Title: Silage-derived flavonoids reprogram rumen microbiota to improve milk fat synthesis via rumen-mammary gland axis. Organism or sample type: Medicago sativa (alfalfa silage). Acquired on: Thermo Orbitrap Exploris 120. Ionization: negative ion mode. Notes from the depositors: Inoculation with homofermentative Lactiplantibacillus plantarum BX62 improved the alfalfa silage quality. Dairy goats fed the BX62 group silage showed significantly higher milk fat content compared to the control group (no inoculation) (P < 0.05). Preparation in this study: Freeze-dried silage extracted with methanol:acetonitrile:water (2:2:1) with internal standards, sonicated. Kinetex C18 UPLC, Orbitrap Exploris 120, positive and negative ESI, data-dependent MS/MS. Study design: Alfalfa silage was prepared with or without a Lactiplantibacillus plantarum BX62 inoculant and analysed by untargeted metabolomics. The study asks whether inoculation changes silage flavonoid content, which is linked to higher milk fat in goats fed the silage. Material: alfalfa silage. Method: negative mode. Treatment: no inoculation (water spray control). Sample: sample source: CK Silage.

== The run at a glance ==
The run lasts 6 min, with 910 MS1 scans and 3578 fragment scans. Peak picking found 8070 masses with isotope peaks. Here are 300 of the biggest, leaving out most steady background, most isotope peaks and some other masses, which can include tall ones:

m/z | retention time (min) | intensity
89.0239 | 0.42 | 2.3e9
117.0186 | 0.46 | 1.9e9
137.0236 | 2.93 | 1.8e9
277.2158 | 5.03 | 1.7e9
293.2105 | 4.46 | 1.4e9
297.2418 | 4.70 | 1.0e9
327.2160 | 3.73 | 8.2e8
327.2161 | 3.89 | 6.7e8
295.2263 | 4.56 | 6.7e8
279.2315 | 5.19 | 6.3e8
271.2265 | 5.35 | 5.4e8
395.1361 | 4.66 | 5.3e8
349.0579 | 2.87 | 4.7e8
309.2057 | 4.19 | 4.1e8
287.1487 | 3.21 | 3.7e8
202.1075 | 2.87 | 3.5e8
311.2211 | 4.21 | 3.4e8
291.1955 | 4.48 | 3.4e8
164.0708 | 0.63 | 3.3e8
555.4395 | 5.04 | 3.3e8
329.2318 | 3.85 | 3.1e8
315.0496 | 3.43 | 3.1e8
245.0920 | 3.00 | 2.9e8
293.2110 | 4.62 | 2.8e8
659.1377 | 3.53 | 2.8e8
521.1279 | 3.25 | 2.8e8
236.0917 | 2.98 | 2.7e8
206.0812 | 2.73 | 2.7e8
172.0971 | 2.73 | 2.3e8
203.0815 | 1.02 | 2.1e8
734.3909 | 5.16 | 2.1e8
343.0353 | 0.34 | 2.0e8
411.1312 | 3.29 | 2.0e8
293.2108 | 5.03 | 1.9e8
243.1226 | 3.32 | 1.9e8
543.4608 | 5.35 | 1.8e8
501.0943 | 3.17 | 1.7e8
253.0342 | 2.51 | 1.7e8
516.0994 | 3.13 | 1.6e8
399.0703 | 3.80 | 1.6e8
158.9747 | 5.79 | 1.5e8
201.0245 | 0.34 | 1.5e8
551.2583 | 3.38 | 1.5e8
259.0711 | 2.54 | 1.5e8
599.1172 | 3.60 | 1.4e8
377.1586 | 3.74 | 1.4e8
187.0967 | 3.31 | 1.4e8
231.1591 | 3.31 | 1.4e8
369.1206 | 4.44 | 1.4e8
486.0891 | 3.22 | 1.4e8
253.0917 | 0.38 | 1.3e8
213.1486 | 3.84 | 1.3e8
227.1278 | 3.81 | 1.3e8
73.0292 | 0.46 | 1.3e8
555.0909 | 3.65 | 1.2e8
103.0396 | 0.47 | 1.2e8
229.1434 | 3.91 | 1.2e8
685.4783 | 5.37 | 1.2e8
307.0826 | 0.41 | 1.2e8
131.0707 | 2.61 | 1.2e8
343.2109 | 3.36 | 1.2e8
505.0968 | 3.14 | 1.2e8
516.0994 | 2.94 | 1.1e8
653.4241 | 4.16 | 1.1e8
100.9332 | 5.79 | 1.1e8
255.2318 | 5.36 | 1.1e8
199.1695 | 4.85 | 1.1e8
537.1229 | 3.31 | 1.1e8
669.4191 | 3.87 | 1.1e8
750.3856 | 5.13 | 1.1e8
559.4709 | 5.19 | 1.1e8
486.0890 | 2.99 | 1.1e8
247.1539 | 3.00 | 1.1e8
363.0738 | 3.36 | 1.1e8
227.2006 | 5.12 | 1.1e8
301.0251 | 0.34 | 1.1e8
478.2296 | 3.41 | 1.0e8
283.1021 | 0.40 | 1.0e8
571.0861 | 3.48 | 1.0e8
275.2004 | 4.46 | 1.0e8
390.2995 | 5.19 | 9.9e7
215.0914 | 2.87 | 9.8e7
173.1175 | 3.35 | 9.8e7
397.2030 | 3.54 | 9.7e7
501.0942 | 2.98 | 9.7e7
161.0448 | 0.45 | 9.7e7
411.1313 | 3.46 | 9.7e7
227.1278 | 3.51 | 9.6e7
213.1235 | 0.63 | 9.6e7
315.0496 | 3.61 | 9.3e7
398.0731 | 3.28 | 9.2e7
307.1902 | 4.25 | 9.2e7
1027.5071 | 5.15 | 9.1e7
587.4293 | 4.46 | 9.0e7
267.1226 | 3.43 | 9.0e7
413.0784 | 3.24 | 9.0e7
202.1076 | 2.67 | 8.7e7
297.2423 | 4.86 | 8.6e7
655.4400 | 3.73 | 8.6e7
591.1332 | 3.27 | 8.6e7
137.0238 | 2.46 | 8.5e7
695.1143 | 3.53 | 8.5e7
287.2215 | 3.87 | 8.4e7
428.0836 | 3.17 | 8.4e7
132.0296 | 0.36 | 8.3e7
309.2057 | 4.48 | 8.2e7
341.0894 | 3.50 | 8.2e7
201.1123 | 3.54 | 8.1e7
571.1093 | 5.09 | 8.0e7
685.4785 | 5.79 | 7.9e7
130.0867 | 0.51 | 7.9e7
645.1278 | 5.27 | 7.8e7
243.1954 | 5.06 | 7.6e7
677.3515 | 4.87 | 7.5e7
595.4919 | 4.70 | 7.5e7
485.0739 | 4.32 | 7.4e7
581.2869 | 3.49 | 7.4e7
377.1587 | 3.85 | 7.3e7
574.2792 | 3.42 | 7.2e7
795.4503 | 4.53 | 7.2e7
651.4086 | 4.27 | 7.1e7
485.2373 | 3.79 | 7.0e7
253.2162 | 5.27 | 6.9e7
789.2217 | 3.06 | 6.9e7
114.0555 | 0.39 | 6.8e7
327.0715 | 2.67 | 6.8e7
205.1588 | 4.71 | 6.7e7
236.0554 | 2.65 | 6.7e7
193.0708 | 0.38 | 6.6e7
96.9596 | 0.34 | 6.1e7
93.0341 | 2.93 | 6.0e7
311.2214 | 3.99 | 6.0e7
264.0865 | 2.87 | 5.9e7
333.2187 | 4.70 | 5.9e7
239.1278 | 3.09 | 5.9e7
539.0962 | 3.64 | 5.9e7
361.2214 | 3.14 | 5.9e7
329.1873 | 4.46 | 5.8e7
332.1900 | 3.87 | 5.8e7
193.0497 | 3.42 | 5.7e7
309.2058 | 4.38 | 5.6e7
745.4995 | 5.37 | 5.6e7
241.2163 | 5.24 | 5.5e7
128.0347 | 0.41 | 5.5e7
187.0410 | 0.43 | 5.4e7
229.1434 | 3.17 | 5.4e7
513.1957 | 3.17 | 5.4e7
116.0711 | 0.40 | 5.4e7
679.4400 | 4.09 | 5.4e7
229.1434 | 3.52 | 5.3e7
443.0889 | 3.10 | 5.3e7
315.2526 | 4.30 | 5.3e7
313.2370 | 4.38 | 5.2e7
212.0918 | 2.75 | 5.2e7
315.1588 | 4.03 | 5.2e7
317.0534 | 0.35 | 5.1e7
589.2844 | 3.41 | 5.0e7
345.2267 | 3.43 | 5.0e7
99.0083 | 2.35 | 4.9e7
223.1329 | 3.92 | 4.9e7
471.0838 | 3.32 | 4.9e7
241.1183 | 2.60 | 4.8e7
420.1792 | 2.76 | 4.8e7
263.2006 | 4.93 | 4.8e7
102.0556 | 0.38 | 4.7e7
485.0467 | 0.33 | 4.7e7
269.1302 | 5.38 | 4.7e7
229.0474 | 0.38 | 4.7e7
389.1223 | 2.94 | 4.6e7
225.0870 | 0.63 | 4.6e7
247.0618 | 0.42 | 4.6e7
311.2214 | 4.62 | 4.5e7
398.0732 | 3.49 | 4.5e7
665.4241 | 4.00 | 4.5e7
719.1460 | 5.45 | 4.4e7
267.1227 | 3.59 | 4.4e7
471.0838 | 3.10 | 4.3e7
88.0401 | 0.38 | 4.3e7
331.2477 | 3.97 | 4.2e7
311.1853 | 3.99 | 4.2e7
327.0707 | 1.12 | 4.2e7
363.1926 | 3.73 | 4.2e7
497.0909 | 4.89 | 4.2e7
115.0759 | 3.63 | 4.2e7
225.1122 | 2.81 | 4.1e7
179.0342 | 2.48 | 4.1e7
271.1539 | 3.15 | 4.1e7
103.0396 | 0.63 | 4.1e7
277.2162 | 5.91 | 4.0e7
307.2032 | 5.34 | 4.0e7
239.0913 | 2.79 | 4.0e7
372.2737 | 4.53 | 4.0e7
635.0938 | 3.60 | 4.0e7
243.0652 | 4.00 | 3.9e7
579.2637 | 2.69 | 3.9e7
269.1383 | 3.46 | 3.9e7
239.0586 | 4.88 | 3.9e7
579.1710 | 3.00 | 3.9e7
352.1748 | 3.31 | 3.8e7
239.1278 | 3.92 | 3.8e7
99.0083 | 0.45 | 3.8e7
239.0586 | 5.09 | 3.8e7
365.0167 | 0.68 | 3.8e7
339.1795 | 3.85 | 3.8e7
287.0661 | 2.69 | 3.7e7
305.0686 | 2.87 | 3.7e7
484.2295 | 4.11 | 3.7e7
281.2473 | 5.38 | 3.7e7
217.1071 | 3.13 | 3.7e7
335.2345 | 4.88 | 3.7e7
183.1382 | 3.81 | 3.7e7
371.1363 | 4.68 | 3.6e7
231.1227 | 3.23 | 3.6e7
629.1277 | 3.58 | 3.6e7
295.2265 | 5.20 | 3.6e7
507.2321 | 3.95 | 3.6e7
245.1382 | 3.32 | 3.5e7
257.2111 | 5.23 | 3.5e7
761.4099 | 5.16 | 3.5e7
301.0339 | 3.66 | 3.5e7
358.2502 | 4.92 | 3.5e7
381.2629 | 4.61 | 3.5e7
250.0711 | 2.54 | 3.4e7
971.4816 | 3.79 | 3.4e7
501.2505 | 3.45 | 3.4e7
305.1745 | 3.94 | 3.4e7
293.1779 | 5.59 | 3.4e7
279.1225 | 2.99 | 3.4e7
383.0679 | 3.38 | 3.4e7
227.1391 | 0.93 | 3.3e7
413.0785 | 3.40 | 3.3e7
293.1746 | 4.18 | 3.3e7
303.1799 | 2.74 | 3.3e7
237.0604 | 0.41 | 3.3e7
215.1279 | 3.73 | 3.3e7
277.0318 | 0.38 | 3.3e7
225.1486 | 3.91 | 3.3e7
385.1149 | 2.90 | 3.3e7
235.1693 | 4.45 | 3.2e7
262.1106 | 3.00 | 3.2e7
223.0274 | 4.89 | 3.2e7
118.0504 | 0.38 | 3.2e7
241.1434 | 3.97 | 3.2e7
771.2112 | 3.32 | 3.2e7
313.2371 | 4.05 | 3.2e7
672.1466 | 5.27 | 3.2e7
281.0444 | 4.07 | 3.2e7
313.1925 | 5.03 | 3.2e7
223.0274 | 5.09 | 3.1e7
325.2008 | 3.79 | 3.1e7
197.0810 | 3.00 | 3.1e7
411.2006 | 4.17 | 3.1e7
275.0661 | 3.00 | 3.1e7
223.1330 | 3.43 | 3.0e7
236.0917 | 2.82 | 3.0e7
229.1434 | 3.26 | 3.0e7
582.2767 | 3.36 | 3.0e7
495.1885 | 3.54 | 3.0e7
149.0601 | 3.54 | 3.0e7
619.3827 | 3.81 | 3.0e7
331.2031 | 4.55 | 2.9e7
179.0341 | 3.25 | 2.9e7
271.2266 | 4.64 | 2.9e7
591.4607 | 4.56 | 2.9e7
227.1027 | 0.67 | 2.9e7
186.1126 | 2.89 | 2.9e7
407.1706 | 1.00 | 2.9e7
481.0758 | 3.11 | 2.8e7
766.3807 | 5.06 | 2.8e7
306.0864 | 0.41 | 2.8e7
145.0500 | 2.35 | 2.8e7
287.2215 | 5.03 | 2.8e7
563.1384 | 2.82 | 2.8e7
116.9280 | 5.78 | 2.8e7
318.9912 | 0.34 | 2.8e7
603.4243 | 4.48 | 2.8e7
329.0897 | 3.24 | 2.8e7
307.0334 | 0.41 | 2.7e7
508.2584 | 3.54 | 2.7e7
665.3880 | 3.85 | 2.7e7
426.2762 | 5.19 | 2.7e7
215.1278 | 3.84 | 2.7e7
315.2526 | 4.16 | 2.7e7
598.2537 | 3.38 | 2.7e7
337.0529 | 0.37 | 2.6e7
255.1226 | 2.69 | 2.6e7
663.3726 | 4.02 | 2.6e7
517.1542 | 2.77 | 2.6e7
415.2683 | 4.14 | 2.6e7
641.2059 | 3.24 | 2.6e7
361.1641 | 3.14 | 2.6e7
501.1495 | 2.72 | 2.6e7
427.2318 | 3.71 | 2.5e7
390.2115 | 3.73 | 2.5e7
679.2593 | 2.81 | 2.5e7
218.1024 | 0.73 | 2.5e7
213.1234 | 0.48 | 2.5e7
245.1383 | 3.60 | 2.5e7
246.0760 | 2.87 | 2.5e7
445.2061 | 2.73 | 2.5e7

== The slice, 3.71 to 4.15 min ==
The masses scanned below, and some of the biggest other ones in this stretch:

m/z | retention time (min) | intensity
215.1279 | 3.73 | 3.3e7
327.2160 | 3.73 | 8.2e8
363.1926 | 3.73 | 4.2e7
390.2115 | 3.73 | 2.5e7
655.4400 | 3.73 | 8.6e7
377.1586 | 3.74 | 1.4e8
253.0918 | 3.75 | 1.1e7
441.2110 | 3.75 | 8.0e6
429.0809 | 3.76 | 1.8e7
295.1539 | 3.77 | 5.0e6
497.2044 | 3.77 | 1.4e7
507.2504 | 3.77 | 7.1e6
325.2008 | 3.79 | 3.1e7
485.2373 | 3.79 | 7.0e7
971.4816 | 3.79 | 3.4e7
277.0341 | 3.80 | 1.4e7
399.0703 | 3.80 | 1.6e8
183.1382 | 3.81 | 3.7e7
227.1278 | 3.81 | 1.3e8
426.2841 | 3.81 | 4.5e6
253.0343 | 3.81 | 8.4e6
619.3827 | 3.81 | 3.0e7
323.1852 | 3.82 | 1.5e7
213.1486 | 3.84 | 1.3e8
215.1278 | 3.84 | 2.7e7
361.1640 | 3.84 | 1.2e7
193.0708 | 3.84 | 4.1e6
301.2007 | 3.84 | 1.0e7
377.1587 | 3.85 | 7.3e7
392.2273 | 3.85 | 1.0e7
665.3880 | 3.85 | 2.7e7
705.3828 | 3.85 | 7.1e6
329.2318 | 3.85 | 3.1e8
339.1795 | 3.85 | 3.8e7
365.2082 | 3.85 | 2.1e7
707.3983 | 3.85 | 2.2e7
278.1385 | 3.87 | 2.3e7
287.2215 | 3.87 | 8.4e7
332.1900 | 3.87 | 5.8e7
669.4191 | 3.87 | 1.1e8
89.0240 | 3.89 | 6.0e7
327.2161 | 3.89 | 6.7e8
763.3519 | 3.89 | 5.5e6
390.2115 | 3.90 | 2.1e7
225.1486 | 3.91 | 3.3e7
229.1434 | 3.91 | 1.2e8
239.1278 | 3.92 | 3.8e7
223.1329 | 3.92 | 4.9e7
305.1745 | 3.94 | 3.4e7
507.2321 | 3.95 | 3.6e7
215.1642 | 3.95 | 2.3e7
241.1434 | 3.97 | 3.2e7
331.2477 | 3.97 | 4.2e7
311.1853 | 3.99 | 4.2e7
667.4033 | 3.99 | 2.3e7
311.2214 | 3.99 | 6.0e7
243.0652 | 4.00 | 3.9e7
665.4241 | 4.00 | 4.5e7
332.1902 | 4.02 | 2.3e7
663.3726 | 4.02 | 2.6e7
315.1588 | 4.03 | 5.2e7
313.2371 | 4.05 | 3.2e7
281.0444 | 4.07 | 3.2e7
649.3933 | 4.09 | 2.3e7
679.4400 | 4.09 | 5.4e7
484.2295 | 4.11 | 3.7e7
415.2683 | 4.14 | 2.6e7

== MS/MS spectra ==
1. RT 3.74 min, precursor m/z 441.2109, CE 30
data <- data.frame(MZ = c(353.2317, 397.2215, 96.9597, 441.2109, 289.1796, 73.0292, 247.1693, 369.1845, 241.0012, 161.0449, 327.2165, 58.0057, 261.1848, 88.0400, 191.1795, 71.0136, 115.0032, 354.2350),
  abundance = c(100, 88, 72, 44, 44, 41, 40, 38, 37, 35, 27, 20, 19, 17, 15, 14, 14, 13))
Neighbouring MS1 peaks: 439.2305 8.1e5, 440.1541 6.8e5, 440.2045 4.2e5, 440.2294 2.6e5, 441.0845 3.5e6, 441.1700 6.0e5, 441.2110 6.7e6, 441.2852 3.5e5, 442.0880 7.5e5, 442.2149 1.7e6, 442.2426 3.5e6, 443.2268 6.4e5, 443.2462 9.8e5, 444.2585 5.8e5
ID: Mass differences fit CO2 to 397.2215. Small ions: 161.0449 C6H9O5-, 115.0032 C4H3O4-, 88.0400 C3H6NO2-, 73.0292 C3H5O2-, 71.0136 C3H3O2-. Commonly read as 161.0449 (hexose fragment), though other structures fit. No formula scored well. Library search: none.

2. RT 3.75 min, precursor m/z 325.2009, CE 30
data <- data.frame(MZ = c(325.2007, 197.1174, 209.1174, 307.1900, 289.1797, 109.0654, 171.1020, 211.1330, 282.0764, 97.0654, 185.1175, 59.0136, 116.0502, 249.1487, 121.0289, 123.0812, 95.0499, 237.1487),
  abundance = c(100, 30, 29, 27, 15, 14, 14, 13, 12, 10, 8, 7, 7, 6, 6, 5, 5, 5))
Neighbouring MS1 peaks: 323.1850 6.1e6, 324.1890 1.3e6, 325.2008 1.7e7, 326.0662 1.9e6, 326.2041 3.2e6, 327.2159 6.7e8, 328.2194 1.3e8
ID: Fragment formulas: 209.1174 C12H17O3-, 197.1174 C11H17O3-. Composition C18H29O5-; not identified further. Estimated probability 1.00.

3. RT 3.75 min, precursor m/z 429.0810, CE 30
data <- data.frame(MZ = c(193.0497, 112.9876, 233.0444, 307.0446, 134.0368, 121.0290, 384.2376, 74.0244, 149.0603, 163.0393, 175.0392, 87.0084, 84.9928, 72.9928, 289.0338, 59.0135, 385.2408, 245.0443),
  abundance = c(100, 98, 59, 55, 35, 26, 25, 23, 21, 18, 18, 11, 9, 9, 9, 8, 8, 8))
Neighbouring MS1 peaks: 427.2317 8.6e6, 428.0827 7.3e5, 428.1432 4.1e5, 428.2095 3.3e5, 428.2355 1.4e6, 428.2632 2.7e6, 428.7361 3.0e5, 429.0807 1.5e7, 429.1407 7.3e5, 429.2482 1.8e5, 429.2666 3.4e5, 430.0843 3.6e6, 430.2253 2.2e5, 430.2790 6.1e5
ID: C21H17O10-; most likely C21H18O10 as [M-H]-. No structure assigned. Estimated probability 1.00.

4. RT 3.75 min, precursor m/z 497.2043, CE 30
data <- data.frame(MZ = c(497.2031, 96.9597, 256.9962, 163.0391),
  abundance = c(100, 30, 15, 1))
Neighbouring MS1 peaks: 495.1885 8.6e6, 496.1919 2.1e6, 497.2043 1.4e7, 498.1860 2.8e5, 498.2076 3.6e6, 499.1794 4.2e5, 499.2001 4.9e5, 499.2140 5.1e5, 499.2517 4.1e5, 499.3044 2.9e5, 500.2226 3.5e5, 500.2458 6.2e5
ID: The ion is best explained as C21H37O11S-.

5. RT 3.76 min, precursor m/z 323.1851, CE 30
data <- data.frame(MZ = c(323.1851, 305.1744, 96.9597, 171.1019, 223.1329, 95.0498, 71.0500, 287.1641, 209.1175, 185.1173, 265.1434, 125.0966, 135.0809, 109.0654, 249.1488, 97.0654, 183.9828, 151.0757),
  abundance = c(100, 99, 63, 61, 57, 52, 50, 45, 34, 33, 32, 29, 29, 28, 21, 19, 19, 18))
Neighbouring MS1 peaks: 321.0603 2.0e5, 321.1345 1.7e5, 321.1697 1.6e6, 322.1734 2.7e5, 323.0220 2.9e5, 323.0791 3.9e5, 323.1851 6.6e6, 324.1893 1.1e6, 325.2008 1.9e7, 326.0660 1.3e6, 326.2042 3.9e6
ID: Composition C18H27O5-; not identified further. Estimated probability 1.00.

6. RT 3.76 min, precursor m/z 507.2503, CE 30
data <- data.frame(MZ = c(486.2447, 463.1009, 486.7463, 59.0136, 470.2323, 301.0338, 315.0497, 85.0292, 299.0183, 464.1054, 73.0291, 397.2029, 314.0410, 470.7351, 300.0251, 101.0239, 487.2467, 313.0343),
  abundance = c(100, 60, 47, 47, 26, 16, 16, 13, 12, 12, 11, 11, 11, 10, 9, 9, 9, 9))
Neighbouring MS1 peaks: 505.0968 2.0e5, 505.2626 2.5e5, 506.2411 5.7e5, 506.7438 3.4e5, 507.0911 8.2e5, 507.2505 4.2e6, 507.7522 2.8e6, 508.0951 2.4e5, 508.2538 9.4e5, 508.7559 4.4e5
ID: Small ions: 101.0239 C4H5O3-, 85.0292 C4H5O2-, 73.0291 C3H5O2-, 59.0136 C2H3O2-. No formula scored well. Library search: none.

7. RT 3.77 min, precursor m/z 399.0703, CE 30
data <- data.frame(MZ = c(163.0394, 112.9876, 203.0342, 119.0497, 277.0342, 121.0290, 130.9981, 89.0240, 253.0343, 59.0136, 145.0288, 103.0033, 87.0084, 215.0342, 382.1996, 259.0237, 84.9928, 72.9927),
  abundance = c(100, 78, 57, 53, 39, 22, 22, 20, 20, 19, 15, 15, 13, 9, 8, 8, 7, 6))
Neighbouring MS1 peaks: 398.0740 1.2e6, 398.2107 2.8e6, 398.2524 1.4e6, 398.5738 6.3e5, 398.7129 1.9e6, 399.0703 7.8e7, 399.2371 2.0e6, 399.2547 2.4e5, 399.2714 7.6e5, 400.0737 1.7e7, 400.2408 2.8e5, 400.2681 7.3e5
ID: Assigned ions: 277.0342 C13H9O7-, 203.0342 C11H7O4-, 163.0394 C9H7O3-, 121.0290 C7H5O2-, 119.0497 C8H7O-, 112.9876 C4HO4-. C20H15O9-; most likely C20H16O9 as [M-H]-. No structure assigned. Estimated probability 1.00.

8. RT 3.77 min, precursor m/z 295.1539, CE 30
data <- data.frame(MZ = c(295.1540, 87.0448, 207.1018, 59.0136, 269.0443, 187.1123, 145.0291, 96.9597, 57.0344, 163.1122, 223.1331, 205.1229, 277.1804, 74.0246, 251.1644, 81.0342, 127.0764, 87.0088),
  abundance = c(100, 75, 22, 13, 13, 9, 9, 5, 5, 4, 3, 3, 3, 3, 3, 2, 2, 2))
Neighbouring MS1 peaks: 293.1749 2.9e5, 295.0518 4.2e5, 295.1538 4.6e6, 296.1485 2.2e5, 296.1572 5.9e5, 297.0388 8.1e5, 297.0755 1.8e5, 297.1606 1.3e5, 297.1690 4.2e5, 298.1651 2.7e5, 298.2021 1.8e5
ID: Fragment formulas: 207.1018 C12H15O3-, 187.1123 C13H15O-, 87.0448 C4H7O2-, 59.0136 C2H3O2-. Composition C16H23O5-; not identified further. Estimated probability 0.98.

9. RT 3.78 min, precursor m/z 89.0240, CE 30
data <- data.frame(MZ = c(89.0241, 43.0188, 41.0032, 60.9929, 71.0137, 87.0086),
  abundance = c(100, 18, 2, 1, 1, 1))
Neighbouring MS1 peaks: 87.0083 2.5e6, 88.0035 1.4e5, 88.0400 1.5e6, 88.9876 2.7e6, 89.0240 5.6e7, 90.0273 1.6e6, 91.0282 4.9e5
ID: Composition C3H5O3-; not identified further. Estimated probability 1.00.

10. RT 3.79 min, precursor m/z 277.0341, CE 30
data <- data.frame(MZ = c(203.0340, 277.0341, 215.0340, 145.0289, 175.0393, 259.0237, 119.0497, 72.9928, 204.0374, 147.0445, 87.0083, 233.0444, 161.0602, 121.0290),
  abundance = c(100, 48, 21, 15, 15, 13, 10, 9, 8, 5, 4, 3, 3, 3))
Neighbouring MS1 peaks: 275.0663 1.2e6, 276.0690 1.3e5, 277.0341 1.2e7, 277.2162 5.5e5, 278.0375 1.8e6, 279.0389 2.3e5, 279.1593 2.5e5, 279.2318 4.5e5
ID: Comes out with scan 7, which has this ion among its fragments, so it may be a piece formed before the scan. Going by this scan only: Composition C13H9O7-; not identified further. Possibly formed in the source. Estimated probability 1.00.

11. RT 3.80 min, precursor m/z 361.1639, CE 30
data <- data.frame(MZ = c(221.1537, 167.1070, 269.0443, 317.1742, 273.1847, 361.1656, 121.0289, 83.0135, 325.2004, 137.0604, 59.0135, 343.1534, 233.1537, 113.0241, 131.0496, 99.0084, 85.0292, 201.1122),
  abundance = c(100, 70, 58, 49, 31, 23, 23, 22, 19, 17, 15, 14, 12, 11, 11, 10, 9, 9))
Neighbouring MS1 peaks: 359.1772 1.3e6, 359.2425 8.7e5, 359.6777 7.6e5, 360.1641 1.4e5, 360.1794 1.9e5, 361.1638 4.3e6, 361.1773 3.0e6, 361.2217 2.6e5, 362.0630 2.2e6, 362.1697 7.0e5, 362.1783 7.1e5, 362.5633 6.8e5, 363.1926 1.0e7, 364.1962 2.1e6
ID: C20H25O6-; most likely C20H26O6 as [M-H]-. No structure assigned. Estimated probability 0.97.

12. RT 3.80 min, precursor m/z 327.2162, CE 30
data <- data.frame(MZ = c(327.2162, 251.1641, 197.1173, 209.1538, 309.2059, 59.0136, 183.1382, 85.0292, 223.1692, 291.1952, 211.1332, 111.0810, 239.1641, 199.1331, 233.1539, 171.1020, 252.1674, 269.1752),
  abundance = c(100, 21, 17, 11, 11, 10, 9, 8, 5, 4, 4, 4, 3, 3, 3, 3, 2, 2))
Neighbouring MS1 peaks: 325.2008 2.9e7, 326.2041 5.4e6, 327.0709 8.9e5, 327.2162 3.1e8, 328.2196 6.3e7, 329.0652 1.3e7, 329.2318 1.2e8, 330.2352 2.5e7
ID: Composition C18H31O5-; not identified further. Estimated probability 1.00. Likely class: Fatty Acyls.

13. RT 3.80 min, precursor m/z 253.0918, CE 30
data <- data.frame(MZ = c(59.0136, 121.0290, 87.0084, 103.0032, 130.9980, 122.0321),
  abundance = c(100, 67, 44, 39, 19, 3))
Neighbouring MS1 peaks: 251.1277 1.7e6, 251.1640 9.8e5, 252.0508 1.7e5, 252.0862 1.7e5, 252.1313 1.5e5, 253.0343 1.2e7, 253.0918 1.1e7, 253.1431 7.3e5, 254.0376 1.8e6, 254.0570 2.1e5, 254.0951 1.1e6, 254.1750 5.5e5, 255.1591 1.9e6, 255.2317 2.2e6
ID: Composition C9H17O8-; not identified further. Estimated probability 0.99.
Ranked candidates for C7H14O6 [M+CH3COO]-: Quebrachitol, COC1C(O)C(O)C(O)C(O)C1O: 0.10; Methyl beta-galactoside, COC1OC(CO)C(O)C(O)C1O: 0.04; not listed: 0.86

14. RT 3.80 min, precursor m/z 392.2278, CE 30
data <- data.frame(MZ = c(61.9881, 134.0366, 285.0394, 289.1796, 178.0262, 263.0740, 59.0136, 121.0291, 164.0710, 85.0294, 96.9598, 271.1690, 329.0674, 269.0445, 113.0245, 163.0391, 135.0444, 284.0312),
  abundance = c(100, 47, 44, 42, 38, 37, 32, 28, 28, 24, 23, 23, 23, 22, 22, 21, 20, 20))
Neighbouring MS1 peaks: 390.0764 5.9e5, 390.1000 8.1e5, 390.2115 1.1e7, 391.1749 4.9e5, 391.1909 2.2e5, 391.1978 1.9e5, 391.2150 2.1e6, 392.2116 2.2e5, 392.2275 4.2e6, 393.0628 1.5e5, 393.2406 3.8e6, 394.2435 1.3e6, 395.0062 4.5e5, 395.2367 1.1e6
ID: Small ions: 85.0294 C4H5O2-, 59.0136 C2H3O2-. No formula scored well. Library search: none.

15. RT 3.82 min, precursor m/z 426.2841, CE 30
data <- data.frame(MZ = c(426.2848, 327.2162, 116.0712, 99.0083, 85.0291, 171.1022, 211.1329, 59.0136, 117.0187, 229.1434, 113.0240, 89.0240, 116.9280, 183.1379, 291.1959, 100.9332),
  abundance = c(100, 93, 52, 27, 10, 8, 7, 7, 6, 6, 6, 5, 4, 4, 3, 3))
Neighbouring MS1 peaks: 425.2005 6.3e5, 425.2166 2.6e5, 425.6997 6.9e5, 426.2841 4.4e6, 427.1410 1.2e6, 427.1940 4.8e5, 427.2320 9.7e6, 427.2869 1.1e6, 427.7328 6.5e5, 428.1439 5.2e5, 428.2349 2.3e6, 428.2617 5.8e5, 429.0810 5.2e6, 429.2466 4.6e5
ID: Composition C23H40NO6-; not identified further. Estimated probability 0.99.

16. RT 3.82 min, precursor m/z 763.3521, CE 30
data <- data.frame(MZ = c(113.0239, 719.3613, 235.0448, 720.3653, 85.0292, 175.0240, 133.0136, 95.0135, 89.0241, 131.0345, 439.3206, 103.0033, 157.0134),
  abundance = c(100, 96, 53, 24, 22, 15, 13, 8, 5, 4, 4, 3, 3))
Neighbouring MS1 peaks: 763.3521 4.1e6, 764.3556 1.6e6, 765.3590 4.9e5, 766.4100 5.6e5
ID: Peaks explained: 719.3613 C38H55O13-, 235.0448 C8H11O8-, 113.0239 C5H5O3-, 85.0292 C4H5O2-. C39H55O15-; most likely C39H56O15 as [M-H]-. No structure assigned. Estimated probability 0.95.

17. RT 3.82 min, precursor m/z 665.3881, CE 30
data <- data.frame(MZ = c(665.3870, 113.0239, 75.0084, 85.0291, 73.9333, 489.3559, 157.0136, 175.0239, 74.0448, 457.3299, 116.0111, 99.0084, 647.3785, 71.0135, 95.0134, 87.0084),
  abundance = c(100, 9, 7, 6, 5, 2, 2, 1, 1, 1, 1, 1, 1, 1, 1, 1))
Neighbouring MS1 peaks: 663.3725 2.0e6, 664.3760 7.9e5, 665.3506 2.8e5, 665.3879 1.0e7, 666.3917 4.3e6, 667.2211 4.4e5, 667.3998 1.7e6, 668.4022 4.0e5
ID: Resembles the [M-H]- spectrum of Olean-12-en-28-oic acid, 3-(beta-D-glucopyranuronosyloxy)-23-hydroxy-, (3beta,5xi,9xi,18xi)- (CC1(C)CCC2(C(=O)O)CCC3(C)C(=CCC4C5(C)CCC(OC6OC(C(=O)O)C(O)C(O)C6O)C(C)(CO)C5CCC43C)C2C1, m/z 647.3801); the precursor differs by +H2O. Ion formula C36H57O11-. The formula is firmer than the structure.

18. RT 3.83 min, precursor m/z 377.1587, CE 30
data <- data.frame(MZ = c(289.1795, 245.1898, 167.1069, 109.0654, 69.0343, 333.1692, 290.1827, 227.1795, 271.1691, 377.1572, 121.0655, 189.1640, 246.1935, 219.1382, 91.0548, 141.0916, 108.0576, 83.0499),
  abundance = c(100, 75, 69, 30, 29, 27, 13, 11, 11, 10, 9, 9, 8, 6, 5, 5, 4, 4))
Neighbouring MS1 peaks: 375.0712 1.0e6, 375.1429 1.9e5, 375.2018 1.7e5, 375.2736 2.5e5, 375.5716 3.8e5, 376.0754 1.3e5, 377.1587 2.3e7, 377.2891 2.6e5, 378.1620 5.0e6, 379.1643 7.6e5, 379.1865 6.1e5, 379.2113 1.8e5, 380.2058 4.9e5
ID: C20H25O7-; most likely C20H26O7 as [M-H]-. No structure assigned. Estimated probability 0.98.

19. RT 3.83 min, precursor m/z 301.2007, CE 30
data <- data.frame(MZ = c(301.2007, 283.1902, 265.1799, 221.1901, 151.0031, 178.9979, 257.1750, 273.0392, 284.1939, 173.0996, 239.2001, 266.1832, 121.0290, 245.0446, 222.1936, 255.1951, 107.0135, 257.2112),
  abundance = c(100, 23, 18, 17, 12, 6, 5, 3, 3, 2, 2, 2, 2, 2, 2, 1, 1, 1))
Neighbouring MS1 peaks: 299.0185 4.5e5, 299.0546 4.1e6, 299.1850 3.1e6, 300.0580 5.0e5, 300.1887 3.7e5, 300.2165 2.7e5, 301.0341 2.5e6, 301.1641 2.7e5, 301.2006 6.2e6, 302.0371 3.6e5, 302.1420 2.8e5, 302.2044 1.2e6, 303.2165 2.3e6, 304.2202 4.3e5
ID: Assigned ions: 283.1902 C16H27O4-, 265.1799 C16H25O3-. Composition C16H29O5-; not identified further. Estimated probability 1.00. Likely class: Fatty Acyls.

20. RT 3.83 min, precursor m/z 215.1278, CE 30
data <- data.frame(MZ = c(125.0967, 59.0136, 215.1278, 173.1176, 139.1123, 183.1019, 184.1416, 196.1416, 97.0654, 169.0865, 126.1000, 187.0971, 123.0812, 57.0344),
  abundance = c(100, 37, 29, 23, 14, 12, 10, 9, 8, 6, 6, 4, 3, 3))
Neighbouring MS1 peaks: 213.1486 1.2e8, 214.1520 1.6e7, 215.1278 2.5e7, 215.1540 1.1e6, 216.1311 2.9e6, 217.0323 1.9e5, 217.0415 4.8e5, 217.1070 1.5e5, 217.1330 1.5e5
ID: C11H19O4-; most likely C11H20O4 as [M-H]-. No structure assigned. Estimated probability 0.98.
Ranked candidates for C11H20O4 [M-H]-: azelaic acid monoethyl ester, CCOC(=O)CCCCCCCC(=O)O: 0.21; Dimethyl azelate, COC(=O)CCCCCCCC(=O)OC: 0.08; not listed: 0.71

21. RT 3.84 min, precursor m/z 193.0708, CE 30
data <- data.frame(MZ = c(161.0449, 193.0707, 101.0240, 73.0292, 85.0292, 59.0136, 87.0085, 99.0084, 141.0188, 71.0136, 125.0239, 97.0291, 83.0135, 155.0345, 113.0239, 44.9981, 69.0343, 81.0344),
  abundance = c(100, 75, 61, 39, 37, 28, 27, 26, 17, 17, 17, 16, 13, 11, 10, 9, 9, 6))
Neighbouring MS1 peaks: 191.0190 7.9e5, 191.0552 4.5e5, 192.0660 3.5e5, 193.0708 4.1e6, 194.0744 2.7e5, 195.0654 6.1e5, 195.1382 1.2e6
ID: Fragments: 161.0449 C6H9O5-, 101.0240 C4H5O3-, 85.0292 C4H5O2-, 73.0292 C3H5O2-. [M-H]- of C7H14O6. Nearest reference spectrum Quebrachitol, COC1C(O)C(O)C(O)C(O)C1O; the fit is partial, so an isomer is as likely. Compound class: Organic oxygen compounds / Organooxygen compounds.

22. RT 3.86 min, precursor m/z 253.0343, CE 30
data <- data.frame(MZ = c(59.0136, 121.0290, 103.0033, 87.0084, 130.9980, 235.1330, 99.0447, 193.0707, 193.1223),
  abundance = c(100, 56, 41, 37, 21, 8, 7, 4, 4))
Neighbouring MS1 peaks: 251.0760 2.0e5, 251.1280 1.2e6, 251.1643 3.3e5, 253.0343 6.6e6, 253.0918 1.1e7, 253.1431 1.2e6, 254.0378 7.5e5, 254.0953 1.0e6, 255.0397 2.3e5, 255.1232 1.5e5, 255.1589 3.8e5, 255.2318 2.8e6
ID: Fragment formulas: 121.0290 C7H5O2-, 59.0136 C2H3O2-. Composition C11H9O7-; not identified further. Estimated probability 1.00. Likely class: Benzene and substituted derivatives.

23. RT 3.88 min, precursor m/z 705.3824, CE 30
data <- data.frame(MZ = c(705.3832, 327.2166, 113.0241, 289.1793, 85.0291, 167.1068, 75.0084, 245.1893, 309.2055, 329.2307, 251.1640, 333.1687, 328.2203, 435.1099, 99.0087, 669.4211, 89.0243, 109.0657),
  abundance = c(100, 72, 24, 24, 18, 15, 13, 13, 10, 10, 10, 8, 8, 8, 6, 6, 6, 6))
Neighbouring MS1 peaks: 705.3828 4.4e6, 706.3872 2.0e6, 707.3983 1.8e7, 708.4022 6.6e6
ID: Tentative composition C38H57O12-. Estimated probability 0.59.

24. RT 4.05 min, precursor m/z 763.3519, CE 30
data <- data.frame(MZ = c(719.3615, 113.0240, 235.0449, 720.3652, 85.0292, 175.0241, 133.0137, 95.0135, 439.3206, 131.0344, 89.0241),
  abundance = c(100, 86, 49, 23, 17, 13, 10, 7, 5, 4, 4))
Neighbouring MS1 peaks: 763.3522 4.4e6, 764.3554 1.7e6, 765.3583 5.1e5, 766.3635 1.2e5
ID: C39H55O15-; most likely C39H56O15 as [M-H]-. No structure assigned. Estimated probability 0.95.

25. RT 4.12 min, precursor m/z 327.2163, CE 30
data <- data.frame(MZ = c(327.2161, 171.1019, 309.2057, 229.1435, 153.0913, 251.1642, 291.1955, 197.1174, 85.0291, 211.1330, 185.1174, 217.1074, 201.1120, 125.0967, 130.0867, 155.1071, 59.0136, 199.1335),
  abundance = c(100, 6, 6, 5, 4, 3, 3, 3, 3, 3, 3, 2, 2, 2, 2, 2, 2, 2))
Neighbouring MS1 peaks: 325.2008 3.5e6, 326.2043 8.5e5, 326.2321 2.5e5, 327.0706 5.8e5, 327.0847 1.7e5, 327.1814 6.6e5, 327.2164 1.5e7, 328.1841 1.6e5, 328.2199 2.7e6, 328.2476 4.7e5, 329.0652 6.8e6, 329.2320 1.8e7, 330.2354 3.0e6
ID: Composition C18H31O5-; not identified further. Estimated probability 1.00. Likely class: Fatty Acyls.

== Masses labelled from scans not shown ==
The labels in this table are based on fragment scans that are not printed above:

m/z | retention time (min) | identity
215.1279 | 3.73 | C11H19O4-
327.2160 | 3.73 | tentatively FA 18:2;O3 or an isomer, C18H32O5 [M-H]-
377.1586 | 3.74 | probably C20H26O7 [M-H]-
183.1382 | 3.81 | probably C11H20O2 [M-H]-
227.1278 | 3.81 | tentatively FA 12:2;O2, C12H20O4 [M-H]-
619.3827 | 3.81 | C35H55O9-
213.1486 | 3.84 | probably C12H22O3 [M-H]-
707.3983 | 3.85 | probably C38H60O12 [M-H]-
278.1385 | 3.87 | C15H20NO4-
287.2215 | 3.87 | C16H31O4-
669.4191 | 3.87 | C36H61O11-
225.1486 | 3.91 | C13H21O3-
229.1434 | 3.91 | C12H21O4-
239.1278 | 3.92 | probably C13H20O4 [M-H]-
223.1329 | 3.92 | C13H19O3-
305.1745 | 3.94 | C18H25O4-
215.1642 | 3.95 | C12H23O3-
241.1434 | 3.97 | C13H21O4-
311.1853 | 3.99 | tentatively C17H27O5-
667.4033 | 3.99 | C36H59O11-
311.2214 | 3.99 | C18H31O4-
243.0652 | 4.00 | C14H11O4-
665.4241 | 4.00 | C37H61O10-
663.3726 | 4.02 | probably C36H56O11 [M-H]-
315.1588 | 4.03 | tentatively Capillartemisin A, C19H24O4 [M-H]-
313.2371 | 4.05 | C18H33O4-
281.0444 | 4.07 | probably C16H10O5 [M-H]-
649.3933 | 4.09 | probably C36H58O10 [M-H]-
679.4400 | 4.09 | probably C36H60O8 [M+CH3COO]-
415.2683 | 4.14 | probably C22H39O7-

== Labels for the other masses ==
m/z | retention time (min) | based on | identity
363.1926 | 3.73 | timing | probably [M+Cl]- of the molecule that gives 327.2160 (tentatively FA 18:2;O3 or an isomer)
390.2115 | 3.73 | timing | probably [M+NO3]- of the molecule that gives 327.2160 (tentatively FA 18:2;O3 or an isomer)
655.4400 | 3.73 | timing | probably [2M-H]- of the molecule that gives 327.2160 (tentatively FA 18:2;O3 or an isomer)
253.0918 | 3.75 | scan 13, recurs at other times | C9H17O8- (perhaps background, or a peak's tail)
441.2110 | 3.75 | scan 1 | unassigned
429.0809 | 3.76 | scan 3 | probably C21H18O10 [M-H]-
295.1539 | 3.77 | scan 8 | C16H23O5-
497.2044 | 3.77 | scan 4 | C21H37O11S-
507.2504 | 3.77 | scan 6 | unassigned
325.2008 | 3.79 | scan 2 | C18H29O5-
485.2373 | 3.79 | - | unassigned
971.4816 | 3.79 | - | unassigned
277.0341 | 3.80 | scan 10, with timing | C13H9O7-, probably an in-source fragment of the molecule that gives 399.0703 (C20H16O9)
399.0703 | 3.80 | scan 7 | probably C20H16O9 [M-H]-
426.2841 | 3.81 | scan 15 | C23H40NO6-
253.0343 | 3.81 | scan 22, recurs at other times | C11H9O7- (perhaps background, or a peak's tail)
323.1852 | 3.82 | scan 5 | C18H27O5-
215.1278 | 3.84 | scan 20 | probably C11H20O4 [M-H]-
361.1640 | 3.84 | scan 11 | probably C20H26O6 [M-H]-
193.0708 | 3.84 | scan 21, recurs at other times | tentatively Quebrachitol or an isomer, C7H14O6 [M-H]- (perhaps background, or a peak's tail)
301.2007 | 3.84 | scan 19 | C16H29O5-
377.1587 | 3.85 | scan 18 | probably C20H26O7 [M-H]-
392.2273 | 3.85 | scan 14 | unassigned
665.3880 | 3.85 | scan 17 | C36H57O11-
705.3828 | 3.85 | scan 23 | tentatively C38H57O12-
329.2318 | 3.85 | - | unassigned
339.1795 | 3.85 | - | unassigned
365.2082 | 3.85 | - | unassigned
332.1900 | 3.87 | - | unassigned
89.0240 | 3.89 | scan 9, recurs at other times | C3H5O3- (perhaps background, or a peak's tail)
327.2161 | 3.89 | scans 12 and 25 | C18H31O5-
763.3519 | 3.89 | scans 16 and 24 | probably C39H56O15 [M-H]-
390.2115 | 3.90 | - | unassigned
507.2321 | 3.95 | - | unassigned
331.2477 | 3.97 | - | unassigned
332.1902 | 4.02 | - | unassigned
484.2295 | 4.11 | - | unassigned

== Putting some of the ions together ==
- At 3.73 min, 4 masses probably come from one molecule, tentatively FA 18:2;O3 or an isomer (C18H32O5): 327.2160 [M-H]-, 363.1926 [M+Cl]-, 390.2115 [M+NO3]- and 655.4400 [2M-H]-.
- At 3.80 min, 2 masses probably come from one molecule, C20H16O9: 399.0703 [M-H]- and 277.0341 fragment.